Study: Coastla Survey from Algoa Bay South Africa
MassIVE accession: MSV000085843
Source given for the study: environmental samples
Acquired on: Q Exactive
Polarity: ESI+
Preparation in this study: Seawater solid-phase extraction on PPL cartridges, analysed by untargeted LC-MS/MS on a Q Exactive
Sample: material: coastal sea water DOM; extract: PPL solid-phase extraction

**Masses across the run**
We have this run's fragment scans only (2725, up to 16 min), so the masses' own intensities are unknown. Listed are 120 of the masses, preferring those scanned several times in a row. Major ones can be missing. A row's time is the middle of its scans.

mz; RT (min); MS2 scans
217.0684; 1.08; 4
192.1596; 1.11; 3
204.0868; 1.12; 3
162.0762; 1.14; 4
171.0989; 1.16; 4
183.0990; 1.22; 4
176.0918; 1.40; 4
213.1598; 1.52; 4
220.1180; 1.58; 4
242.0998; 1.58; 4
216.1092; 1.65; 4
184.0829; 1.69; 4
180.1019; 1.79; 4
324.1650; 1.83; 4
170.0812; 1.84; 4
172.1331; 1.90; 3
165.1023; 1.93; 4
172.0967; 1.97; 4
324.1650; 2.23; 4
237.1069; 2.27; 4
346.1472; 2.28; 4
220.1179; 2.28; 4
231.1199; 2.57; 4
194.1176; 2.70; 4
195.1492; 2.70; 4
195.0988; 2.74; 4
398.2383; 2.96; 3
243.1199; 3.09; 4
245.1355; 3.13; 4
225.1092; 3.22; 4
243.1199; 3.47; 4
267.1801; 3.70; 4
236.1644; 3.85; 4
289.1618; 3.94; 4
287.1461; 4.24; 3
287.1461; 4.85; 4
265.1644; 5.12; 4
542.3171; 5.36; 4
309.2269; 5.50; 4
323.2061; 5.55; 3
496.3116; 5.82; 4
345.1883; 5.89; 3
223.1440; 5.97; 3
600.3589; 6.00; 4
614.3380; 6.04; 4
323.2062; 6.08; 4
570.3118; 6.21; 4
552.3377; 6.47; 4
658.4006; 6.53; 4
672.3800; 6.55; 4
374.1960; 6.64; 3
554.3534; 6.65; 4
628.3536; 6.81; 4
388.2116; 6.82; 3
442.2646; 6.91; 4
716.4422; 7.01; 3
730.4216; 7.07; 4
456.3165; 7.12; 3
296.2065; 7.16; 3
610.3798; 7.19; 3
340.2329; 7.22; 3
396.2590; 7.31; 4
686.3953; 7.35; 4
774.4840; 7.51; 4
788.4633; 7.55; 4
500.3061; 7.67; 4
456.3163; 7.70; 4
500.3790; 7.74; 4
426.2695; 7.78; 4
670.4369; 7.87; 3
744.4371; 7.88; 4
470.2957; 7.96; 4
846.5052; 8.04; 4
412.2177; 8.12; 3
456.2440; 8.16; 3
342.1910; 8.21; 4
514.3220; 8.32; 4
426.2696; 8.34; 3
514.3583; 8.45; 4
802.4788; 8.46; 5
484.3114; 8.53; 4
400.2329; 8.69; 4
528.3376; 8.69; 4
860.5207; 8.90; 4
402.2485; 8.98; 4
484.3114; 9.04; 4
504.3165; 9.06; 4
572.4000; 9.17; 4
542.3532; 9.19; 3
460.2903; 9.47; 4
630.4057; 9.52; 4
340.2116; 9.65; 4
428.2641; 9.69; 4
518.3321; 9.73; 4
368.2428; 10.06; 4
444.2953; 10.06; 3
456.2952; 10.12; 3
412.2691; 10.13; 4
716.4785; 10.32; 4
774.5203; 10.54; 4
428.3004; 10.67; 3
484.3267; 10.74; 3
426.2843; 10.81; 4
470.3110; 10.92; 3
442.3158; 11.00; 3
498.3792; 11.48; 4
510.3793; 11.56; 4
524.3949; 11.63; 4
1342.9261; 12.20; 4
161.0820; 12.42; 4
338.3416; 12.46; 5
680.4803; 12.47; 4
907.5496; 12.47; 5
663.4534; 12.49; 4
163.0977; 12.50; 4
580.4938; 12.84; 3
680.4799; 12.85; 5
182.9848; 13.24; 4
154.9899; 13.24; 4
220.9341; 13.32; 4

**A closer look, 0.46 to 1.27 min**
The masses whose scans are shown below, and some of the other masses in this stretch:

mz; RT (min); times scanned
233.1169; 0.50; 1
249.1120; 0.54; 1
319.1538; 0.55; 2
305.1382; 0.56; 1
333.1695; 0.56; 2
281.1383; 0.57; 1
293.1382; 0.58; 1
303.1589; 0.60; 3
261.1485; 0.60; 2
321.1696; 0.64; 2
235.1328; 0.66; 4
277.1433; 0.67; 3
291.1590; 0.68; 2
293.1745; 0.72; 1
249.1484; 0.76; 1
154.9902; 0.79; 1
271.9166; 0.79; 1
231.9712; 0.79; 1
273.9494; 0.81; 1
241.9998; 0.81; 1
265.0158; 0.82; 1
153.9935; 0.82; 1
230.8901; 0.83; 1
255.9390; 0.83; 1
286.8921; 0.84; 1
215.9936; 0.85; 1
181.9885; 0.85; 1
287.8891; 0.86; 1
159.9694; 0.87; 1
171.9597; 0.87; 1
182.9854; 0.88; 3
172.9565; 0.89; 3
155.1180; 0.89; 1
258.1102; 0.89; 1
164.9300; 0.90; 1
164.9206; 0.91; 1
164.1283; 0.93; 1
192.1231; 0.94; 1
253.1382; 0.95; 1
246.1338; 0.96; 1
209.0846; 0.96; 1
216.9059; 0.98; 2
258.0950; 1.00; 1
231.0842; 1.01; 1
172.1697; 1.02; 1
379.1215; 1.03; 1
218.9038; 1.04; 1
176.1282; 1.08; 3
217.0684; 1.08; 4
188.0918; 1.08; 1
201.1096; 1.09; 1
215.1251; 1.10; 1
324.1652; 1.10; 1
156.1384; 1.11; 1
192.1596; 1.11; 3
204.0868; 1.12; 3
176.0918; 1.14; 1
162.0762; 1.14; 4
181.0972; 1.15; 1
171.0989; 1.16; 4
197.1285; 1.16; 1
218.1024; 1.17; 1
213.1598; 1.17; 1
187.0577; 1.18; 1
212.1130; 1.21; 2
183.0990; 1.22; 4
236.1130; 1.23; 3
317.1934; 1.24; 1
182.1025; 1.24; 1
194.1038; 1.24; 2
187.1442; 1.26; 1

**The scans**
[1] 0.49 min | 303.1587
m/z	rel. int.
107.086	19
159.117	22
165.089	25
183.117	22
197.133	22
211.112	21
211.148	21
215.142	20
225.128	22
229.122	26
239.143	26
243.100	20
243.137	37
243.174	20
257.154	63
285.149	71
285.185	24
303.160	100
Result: The ion is C18H23O4+. Confidence 1.00.
Peak assignments: 107.086 C8H11+ | 159.117 C12H15+ | 183.117 C14H15+ | 197.133 C15H17+ | 211.112 C15H15O+ (loss of C3H8O3) | 211.148 C16H19+ (loss of C2H4O4) | 215.142 C15H19O+ (loss of C3H4O3) | 225.128 C16H17O+ (loss of C2H6O3) | 229.122 C15H17O2+ (loss of C3H6O2) | 239.143 C17H19O+ (loss of CH2O2 + H2O) | 243.137 C16H19O2+ (loss of C2H4O2) | 257.154 C17H21O2+ (loss of CH2O2) | 285.149 C18H21O3+ (loss of H2O) | 303.160 precursor

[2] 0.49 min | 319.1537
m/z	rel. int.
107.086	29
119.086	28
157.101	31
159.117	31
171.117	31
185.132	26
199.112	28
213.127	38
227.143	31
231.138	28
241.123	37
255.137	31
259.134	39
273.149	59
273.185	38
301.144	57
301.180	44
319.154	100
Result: The ion is C18H23O5+. Confidence 1.00.
Peak assignments: 107.086 C8H11+ | 119.086 C9H11+ | 157.101 C12H13+ | 159.117 C12H15+ | 171.117 C13H15+ | 185.132 C14H17+ | 199.112 C14H15O+ | 213.127 C15H17O+ | 227.143 C16H19O+ (loss of C2H4O4) | 231.138 C15H19O2+ (loss of C3H4O3) | 241.123 C16H17O2+ (loss of C2H6O3) | 255.137 C17H19O2+ (loss of CH2O2 + H2O) | 259.134 C16H19O3+ (loss of C2H4O2) | 273.149 C17H21O3+ (loss of CH2O2) | 301.144 C18H21O4+ (loss of H2O) | 319.154 precursor

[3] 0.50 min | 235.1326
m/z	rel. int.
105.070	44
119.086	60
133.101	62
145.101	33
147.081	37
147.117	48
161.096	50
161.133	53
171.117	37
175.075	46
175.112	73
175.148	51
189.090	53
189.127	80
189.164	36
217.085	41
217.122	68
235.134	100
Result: The ion is C14H19O3+. Confidence 1.00.
Peak assignments: 105.070 C8H9+ | 119.086 C9H11+ | 133.101 C10H13+ | 145.101 C11H13+ (loss of C3H6O3) | 147.081 C10H11O+ (loss of C4H8O2) | 147.117 C11H15+ (loss of C3H4O3) | 161.096 C11H13O+ (loss of C3H6O2) | 161.133 C12H17+ (loss of C2H2O3) | 171.117 C13H15+ (loss of CH2O2 + H2O) | 175.075 C11H11O2+ (loss of C3H8O) | 175.112 C12H15O+ (loss of C2H4O2) | 189.090 C12H13O2+ (loss of C2H6O) | 189.127 C13H17O+ (loss of CH2O2) | 217.122 C14H17O2+ (loss of H2O) | 235.134 precursor

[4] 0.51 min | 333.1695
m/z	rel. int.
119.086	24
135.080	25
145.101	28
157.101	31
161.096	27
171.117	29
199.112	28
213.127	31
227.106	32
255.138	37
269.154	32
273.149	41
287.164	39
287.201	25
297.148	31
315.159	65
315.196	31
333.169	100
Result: The ion is C19H25O5+. Confidence 1.00.
Peak assignments: 119.086 C9H11+ | 135.080 C9H11O+ | 145.101 C11H13+ | 157.101 C12H13+ | 161.096 C11H13O+ | 171.117 C13H15+ | 199.112 C14H15O+ | 213.127 C15H17O+ | 227.106 C15H15O2+ | 255.138 C17H19O2+ (loss of C2H6O3) | 269.154 C18H21O2+ (loss of CH2O2 + H2O) | 273.149 C17H21O3+ (loss of C2H4O2) | 287.164 C18H23O3+ (loss of CH2O2) | 297.148 C19H21O3+ (loss of 2 H2O) | 315.159 C19H23O4+ (loss of H2O) | 333.169 precursor

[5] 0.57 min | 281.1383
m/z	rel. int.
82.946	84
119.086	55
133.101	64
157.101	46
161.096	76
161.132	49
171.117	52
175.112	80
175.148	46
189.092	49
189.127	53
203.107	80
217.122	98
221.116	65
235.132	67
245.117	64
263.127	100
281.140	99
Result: C15H21O5+; most likely C15H20O5 as [M+H]+. No structure assigned. Confidence 0.91.
Peak assignments: 119.086 C9H11+ | 133.101 C10H13+ | 157.101 C12H13+ | 161.096 C11H13O+ | 161.132 C12H17+ | 171.117 C13H15+ | 175.112 C12H15O+ | 175.148 C13H19+ | 189.092 C12H13O2+ (loss of C3H8O3) | 189.127 C13H17O+ (loss of C2H4O4) | 203.107 C13H15O2+ (loss of C2H6O3) | 217.122 C14H17O2+ (loss of CH2O2 + H2O) | 235.132 C14H19O3+ (loss of CH2O2) | 245.117 C15H17O3+ (loss of 2 H2O) | 263.127 C15H19O4+ (loss of H2O) | 281.140 precursor

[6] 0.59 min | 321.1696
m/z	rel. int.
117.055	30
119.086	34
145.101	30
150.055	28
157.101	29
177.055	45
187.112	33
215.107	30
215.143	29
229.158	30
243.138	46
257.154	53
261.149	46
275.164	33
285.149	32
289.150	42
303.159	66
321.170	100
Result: The ion is C18H25O5+. Confidence 0.99.
Peak assignments: 117.055 C5H9O3+ | 119.086 C9H11+ | 145.101 C11H13+ | 157.101 C12H13+ | 177.055 C10H9O3+ | 187.112 C13H15O+ | 215.107 C14H15O2+ | 215.143 C15H19O+ | 229.158 C16H21O+ (loss of C2H4O4) | 243.138 C16H19O2+ (loss of C2H6O3) | 257.154 C17H21O2+ (loss of CH2O2 + H2O) | 261.149 C16H21O3+ (loss of C2H4O2) | 275.164 C17H23O3+ (loss of CH2O2) | 285.149 C18H21O3+ (loss of 2 H2O) | 303.159 C18H23O4+ (loss of H2O) | 321.170 precursor

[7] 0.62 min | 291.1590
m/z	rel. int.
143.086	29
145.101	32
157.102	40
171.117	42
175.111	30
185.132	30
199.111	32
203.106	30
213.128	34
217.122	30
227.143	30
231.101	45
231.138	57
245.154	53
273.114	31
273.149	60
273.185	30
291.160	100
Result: The ion is C17H23O4+. Confidence 1.00.
Peak assignments: 143.086 C11H11+ | 145.101 C11H13+ | 157.102 C12H13+ | 171.117 C13H15+ | 175.111 C12H15O+ | 185.132 C14H17+ | 199.111 C14H15O+ (loss of C3H8O3) | 203.106 C13H15O2+ (loss of C4H8O2) | 213.128 C15H17O+ (loss of C2H6O3) | 217.122 C14H17O2+ (loss of C3H6O2) | 227.143 C16H19O+ (loss of CH2O2 + H2O) | 231.101 C14H15O3+ (loss of C3H8O) | 231.138 C15H19O2+ (loss of C2H4O2) | 245.154 C16H21O2+ (loss of CH2O2) | 273.149 C17H21O3+ (loss of H2O) | 291.160 precursor

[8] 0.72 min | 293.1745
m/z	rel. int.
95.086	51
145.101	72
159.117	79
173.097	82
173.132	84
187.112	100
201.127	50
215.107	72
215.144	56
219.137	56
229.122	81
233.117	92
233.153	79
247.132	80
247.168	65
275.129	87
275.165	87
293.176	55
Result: The ion is C17H25O4+. Confidence 1.00.
Peak assignments: 95.086 C7H11+ | 145.101 C11H13+ | 159.117 C12H15+ | 173.097 C12H13O+ | 173.132 C13H17+ | 187.112 C13H15O+ | 201.127 C14H17O+ (loss of C3H8O3) | 215.107 C14H15O2+ | 215.144 C15H19O+ (loss of C2H6O3) | 219.137 C14H19O2+ (loss of C3H6O2) | 229.122 C15H17O2+ | 233.117 C14H17O3+ (loss of C3H8O) | 233.153 C15H21O2+ (loss of C2H4O2) | 247.132 C15H19O3+ (loss of C2H6O) | 247.168 C16H23O2+ (loss of CH2O2) | 275.165 C17H23O3+ (loss of H2O) | 293.176 precursor

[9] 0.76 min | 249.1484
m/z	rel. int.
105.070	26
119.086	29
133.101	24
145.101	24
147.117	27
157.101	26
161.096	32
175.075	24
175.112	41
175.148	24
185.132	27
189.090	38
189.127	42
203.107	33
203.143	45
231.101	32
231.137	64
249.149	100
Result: The ion is C15H21O3+. Confidence 1.00.
Peak assignments: 105.070 C8H9+ | 119.086 C9H11+ | 133.101 C10H13+ | 145.101 C11H13+ | 147.117 C11H15+ | 157.101 C12H13+ (loss of C3H8O3) | 161.096 C11H13O+ (loss of C4H8O2) | 175.075 C11H11O2+ (loss of C4H10O) | 175.112 C12H15O+ (loss of C3H6O2) | 175.148 C13H19+ (loss of C2H2O3) | 185.132 C14H17+ (loss of CH2O2 + H2O) | 189.090 C12H13O2+ (loss of C3H8O) | 189.127 C13H17O+ (loss of C2H4O2) | 203.107 C13H15O2+ (loss of C2H6O) | 203.143 C14H19O+ (loss of CH2O2) | 231.137 C15H19O2+ (loss of H2O) | 249.149 precursor

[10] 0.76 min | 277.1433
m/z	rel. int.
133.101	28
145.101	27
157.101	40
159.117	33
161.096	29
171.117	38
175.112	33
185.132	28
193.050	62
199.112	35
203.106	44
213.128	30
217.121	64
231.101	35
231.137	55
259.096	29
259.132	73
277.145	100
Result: The ion is C16H21O4+. Confidence 0.99.
Peak assignments: 133.101 C10H13+ | 145.101 C11H13+ | 157.101 C12H13+ | 159.117 C12H15+ | 161.096 C11H13O+ | 171.117 C13H15+ | 175.112 C12H15O+ | 185.132 C14H17+ (loss of C2H4O4) | 193.050 C10H9O4+ (loss of C6H12) | 199.112 C14H15O+ (loss of C2H6O3) | 203.106 C13H15O2+ (loss of C3H6O2) | 213.128 C15H17O+ (loss of CH2O2 + H2O) | 231.101 C14H15O3+ (loss of C2H6O) | 231.137 C15H19O2+ (loss of CH2O2) | 259.132 C16H19O3+ (loss of H2O) | 277.145 precursor

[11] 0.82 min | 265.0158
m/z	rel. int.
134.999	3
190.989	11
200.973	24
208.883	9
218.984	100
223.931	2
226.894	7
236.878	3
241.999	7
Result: Reads as metal adduct ion. Confidence 0.66.

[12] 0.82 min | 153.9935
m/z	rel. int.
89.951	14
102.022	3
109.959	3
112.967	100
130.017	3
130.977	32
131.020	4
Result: Reads as inorganic or metal-containing ion. Confidence 0.80.

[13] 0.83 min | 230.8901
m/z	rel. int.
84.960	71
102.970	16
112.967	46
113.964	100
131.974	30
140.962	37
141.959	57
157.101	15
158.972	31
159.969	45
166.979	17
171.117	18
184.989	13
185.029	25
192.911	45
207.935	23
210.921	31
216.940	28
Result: Reads as inorganic or metal-containing ion. Confidence 0.65.

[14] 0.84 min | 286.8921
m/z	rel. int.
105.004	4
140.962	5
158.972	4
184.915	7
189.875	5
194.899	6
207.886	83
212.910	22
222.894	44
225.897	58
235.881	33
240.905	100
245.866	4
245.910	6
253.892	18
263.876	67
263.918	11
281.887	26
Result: Reads as inorganic or metal-containing ion. Confidence 0.80.

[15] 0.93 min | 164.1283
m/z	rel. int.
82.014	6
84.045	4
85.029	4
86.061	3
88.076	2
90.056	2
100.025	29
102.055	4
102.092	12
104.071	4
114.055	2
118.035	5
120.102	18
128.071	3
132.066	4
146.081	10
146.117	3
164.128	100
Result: Ion formula probably C7H18NO3+.

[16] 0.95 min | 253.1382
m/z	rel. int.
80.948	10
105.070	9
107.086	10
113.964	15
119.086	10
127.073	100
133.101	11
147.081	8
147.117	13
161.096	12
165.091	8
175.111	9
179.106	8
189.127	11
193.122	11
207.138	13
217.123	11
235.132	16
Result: Possibly a dimer of the ion at 127.073. Small ions: 147.117 C11H15+, 133.101 C10H13+, 119.086 C9H11+, 107.086 C8H11+, 105.070 C8H9+. No confident formula. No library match.

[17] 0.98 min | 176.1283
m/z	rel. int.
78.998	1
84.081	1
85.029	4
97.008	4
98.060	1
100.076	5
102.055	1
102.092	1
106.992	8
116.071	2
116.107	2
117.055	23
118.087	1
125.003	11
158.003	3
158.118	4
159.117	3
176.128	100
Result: The ion is C8H18NO3+. Confidence 0.94.
Possible structures for C8H18NO3 [M]+ (probability): [(2R)-2-hydroxy-4-methoxy-4-oxobutyl]-trimethylazanium, COC(=O)CC(O)C[N+](C)(C)C, p=0.30 | other, p=0.70
Peak assignments: 85.029 C4H5O2+ | 100.076 C5H10NO+ (loss of C3H8O2) | 102.055 C4H8NO2+ (loss of C4H10O) | 116.071 C5H10NO2+ (loss of C3H8O) | 116.107 C6H14NO+ (loss of C2H4O2) | 117.055 C5H9O3+ (loss of C3H9N) | 118.087 C5H12NO2+ (loss of C3H6O) | 158.118 C8H16NO2+ (loss of H2O) | 176.128 precursor

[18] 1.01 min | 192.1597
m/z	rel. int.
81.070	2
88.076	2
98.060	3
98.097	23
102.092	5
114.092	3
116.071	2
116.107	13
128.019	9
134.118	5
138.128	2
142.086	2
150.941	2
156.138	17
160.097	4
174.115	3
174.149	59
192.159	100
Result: C9H22NO3+; most likely C9H21NO3 as [M+H]+. No structure assigned. Confidence 0.94.
Possible structures for C9H21NO3 [M+H]+ (probability): Triisopropanolamine, CC(O)CN(CC(C)O)CC(C)O, p=0.12 | other, p=0.88
Peak assignments: 88.076 C4H10NO+ | 98.060 C5H8NO+ | 98.097 C6H12N+ | 102.092 C5H12NO+ (loss of C4H10O2) | 114.092 C6H12NO+ | 116.107 C6H14NO+ (loss of C3H8O2) | 134.118 C6H16NO2+ (loss of C3H6O) | 156.138 C9H18NO+ (loss of 2 H2O) | 174.149 C9H20NO2+ (loss of H2O) | 192.159 precursor

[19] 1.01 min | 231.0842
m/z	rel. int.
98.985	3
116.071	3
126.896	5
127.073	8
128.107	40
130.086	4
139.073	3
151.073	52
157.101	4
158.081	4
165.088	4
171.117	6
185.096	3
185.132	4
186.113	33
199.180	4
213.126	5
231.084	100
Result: Small ions: 171.117 C13H15+, 158.081 C7H12NO3+, 157.101 C12H13+. No confident formula. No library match.

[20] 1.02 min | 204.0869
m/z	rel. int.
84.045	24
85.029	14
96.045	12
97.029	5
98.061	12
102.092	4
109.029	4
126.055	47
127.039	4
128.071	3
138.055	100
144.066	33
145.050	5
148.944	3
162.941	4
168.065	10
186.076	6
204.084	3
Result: The ion is C8H14NO5+. Confidence 1.00.
Peak assignments: 84.045 C4H6NO+ | 85.029 C4H5O2+ | 96.045 C5H6NO+ | 97.029 C5H5O2+ | 98.061 C5H8NO+ | 109.029 C6H5O2+ | 126.055 C6H8NO2+ (loss of C2H6O3) | 138.055 C7H8NO2+ | 144.066 C6H10NO3+ (loss of C2H4O2) | 145.050 C6H9O4+ (loss of C2H5NO) | 168.065 C8H10NO3+ (loss of 2 H2O) | 186.076 C8H12NO4+ (loss of H2O) | 204.084 precursor

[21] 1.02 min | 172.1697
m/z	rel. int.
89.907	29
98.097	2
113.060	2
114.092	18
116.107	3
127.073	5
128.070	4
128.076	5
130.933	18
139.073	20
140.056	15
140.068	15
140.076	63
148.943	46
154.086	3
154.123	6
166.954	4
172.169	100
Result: Ion formula probably C10H22NO+. This scan alone may not settle the call. Some main peaks are unassigned, so the spectrum may be mixed.

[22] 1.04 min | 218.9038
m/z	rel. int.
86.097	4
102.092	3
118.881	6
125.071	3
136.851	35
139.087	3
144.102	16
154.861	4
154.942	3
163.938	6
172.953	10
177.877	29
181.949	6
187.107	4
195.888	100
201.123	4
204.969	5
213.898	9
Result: Reads as inorganic or metal-containing ion. Confidence 0.80.

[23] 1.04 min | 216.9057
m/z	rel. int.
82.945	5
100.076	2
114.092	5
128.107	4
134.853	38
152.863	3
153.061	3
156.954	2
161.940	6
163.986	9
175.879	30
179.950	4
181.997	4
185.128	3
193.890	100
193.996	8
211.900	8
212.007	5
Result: Reads as inorganic or metal-containing ion. Confidence 0.80.

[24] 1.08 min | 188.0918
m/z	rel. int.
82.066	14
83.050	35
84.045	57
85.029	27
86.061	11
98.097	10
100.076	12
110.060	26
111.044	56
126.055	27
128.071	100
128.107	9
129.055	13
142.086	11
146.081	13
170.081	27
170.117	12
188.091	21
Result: The ion is C8H14NO4+. Confidence 1.00. Class: Organooxygen compounds.
Peak assignments: 82.066 C5H8N+ | 83.050 C5H7O+ | 84.045 C4H6NO+ | 85.029 C4H5O2+ | 86.061 C4H8NO+ | 98.097 C6H12N+ (loss of C2H2O4) | 100.076 C5H10NO+ (loss of C3H4O3) | 110.060 C6H8NO+ (loss of C2H6O3) | 111.044 C6H7O2+ (loss of C2H7NO2) | 126.055 C6H8NO2+ (loss of C2H6O2) | 128.071 C6H10NO2+ (loss of C2H4O2) | 129.055 C6H9O3+ (loss of C2H5NO) | 142.086 C7H12NO2+ (loss of CH2O2) | 146.081 C6H12NO3+ (loss of C2H2O) | 170.081 C8H12NO3+ (loss of H2O) | 188.091 precursor

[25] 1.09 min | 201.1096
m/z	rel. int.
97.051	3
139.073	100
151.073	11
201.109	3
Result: Ion formula probably C6H13N6O2+. This scan alone may not settle the call. Confidence 0.77.
Possible structures for C6H12N6O2 [M+H]+ (probability): COCNc1nc(N)nc(NCO)n1, p=0.30 | other, p=0.70

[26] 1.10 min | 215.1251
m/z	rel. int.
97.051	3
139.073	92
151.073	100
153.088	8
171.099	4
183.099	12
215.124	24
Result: Tentatively 2-N,4-N-bis(methoxymethyl)-1,3,5-triazine-2,4,6-triamine, COCNc1nc(N)nc(NCOC)n1 or a related isomer (C7H14N6O2, [M+H]+). Confidence 0.51.
Peak assignments: 183.099 C6H11N6O+ (loss of CH4O) | 215.124 precursor

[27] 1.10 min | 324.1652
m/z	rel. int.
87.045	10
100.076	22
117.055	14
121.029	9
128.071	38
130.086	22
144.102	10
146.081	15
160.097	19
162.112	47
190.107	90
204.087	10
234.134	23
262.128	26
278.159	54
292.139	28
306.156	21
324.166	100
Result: C13H26NO8+; most likely C13H25NO8 as [M+H]+. No structure assigned. Confidence 0.75.
Peak assignments: 87.045 C4H7O2+ | 100.076 C5H10NO+ | 117.055 C5H9O3+ | 121.029 C7H5O2+ | 128.071 C6H10NO2+ | 130.086 C6H12NO2+ | 144.102 C7H14NO2+ | 146.081 C6H12NO3+ | 160.097 C7H14NO3+ | 162.112 C7H16NO3+ | 190.107 C8H16NO4+ | 204.087 C8H14NO5+ | 234.134 C10H20NO5+ (loss of C3H6O3) | 262.128 C11H20NO6+ (loss of C2H6O2) | 278.159 C12H24NO6+ (loss of CH2O2) | 292.139 C12H22NO7+ (loss of CH4O) | 306.156 C13H24NO7+ (loss of H2O) | 324.166 precursor

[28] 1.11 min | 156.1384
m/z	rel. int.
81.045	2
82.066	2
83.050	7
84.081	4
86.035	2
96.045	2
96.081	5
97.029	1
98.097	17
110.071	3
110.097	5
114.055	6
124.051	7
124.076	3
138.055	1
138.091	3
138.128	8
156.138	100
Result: Comes out with scan 18, and the two masses fit one molecule, C9H21NO3, as [M+H]+ there and [M+H-2H2O]+ here. The ion is then C9H18NO+.
Peak assignments: 82.066 C5H8N+ (loss of C4H10O) | 83.050 C5H7O+ (loss of C4H11N) | 84.081 C5H10N+ (loss of C4H8O) | 96.081 C6H10N+ (loss of C3H8O) | 98.097 C6H12N+ (loss of C3H6O) | 110.097 C7H12N+ (loss of C2H6O) | 138.128 C9H16N+ (loss of H2O) | 156.138 precursor

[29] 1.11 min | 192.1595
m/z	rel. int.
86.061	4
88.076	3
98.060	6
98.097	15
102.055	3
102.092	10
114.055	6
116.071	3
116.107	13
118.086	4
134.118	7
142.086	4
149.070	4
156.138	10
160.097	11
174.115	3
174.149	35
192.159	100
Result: C9H22NO3+; most likely C9H21NO3 as [M+H]+. No structure assigned. Confidence 0.94.
Possible structures for C9H21NO3 [M+H]+ (probability): Triisopropanolamine, CC(O)CN(CC(C)O)CC(C)O, p=0.12 | other, p=0.88
Peak assignments: 86.061 C4H8NO+ | 88.076 C4H10NO+ | 98.060 C5H8NO+ | 98.097 C6H12N+ | 102.055 C4H8NO2+ | 102.092 C5H12NO+ (loss of C4H10O2) | 116.107 C6H14NO+ (loss of C3H8O2) | 118.086 C5H12NO2+ (loss of C4H10O) | 134.118 C6H16NO2+ (loss of C3H6O) | 156.138 C9H18NO+ (loss of 2 H2O) | 174.149 C9H20NO2+ (loss of H2O) | 192.159 precursor

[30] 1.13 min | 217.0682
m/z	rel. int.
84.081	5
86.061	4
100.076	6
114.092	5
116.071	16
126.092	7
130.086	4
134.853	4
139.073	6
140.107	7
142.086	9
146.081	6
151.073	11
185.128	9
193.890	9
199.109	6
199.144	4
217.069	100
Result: Small ions: 86.061 C4H8NO+. No confident formula. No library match.

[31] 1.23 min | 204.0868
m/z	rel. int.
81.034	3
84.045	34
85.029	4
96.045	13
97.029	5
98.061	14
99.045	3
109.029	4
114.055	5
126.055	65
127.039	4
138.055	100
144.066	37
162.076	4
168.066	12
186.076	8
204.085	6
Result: The ion is C8H14NO5+. Possibly formed in the source. Confidence 1.00.
Peak assignments: 84.045 C4H6NO+ | 96.045 C5H6NO+ | 97.029 C5H5O2+ | 98.061 C5H8NO+ | 109.029 C6H5O2+ | 114.055 C5H8NO2+ (loss of C3H6O3) | 126.055 C6H8NO2+ (loss of C2H6O3) | 127.039 C6H7O3+ (loss of C2H7NO2) | 138.055 C7H8NO2+ | 144.066 C6H10NO3+ (loss of C2H4O2) | 168.066 C8H10NO3+ (loss of 2 H2O) | 186.076 C8H12NO4+ (loss of H2O) | 204.085 precursor

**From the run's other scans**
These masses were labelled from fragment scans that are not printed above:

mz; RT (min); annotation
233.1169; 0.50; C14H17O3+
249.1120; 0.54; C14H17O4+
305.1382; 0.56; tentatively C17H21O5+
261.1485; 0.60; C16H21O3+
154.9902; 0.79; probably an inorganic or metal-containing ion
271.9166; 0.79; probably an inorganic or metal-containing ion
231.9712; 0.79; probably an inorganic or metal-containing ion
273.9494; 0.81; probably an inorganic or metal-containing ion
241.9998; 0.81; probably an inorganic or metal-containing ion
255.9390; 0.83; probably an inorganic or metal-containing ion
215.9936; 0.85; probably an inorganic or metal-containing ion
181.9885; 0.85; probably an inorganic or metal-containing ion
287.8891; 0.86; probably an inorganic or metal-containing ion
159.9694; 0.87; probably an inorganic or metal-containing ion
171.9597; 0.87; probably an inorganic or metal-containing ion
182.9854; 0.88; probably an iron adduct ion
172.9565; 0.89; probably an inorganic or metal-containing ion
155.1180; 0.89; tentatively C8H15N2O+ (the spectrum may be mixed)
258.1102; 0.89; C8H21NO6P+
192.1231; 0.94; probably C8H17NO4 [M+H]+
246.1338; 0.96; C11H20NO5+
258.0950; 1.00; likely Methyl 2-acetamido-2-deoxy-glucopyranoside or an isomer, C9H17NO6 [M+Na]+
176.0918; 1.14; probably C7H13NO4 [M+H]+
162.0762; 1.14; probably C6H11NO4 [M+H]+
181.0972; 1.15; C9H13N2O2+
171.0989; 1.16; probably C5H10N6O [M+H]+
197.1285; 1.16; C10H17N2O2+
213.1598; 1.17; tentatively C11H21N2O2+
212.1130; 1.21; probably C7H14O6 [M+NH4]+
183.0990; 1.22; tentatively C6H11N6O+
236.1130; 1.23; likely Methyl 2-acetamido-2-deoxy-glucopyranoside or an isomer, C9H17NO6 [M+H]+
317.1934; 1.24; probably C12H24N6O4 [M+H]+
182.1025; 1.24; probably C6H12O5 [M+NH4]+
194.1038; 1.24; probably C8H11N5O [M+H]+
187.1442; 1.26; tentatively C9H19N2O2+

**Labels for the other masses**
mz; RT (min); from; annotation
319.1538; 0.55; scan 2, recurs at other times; C18H23O5+ (perhaps background, or a peak's tail)
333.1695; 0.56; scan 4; C19H25O5+
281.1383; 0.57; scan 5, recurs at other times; probably C15H20O5 [M+H]+ (perhaps background, or a peak's tail)
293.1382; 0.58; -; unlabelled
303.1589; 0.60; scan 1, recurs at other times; C18H23O4+ (perhaps background, or a peak's tail)
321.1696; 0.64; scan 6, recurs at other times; C18H25O5+ (perhaps background, or a peak's tail)
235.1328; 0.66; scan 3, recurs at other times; C14H19O3+ (perhaps background, or a peak's tail)
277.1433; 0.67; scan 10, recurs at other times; C16H21O4+ (perhaps background, or a peak's tail)
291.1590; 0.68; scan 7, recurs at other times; C17H23O4+ (perhaps background, or a peak's tail)
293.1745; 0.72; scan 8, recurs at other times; C17H25O4+ (perhaps background, or a peak's tail)
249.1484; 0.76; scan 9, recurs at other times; C15H21O3+ (perhaps background, or a peak's tail)
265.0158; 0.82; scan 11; probably a metal adduct ion
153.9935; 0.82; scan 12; probably an inorganic or metal-containing ion
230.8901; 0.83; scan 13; probably an inorganic or metal-containing ion
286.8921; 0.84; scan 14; probably an inorganic or metal-containing ion
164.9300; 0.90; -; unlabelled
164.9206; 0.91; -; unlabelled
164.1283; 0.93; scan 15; tentatively C7H18NO3+
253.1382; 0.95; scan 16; unlabelled
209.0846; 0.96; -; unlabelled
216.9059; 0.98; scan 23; probably an inorganic or metal-containing ion
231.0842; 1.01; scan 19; unlabelled
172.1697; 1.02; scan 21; tentatively C10H22NO+ (the spectrum may be mixed)
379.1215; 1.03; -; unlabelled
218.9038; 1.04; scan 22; probably an inorganic or metal-containing ion
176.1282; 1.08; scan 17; C8H18NO3+
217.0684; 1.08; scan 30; unlabelled
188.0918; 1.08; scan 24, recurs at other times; C8H14NO4+ (perhaps background, or a peak's tail)
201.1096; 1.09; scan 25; tentatively C6H13N6O2+
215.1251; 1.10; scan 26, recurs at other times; tentatively 2-N,4-N-bis(methoxymethyl)-1,3,5-triazine-2,4,6-triamine or an isomer, C7H14N6O2 [M+H]+, usually a lab contaminant (perhaps background, or a peak's tail)
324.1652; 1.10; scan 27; probably C13H25NO8 [M+H]+
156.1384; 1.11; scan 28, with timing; probably [M+H-2H2O]+ of the molecule that gives 192.1596 (C9H21NO3)
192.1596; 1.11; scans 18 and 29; probably C9H21NO3 [M+H]+
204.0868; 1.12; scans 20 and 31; C8H14NO5+
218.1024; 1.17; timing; probably [M+H-H2O]+ of the molecule that gives 236.1130 (likely Methyl 2-acetamido-2-deoxy-glucopyranoside or an isomer)
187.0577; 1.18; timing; probably [M+Na]+ of the molecule that gives 182.1025 (C6H12O5)

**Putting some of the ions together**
- At 1.11 min, 2 masses probably come from one molecule, C9H21NO3: 192.1596 [M+H]+ and 156.1384 [M+H-2H2O]+.
- At 1.23 min, 2 masses probably come from one molecule, likely Methyl 2-acetamido-2-deoxy-glucopyranoside or an isomer (C9H17NO6): 236.1130 [M+H]+ and 218.1024 [M+H-H2O]+.
- At 1.24 min, 2 masses probably come from one molecule, C6H12O5: 182.1025 [M+NH4]+ and 187.0577 [M+Na]+.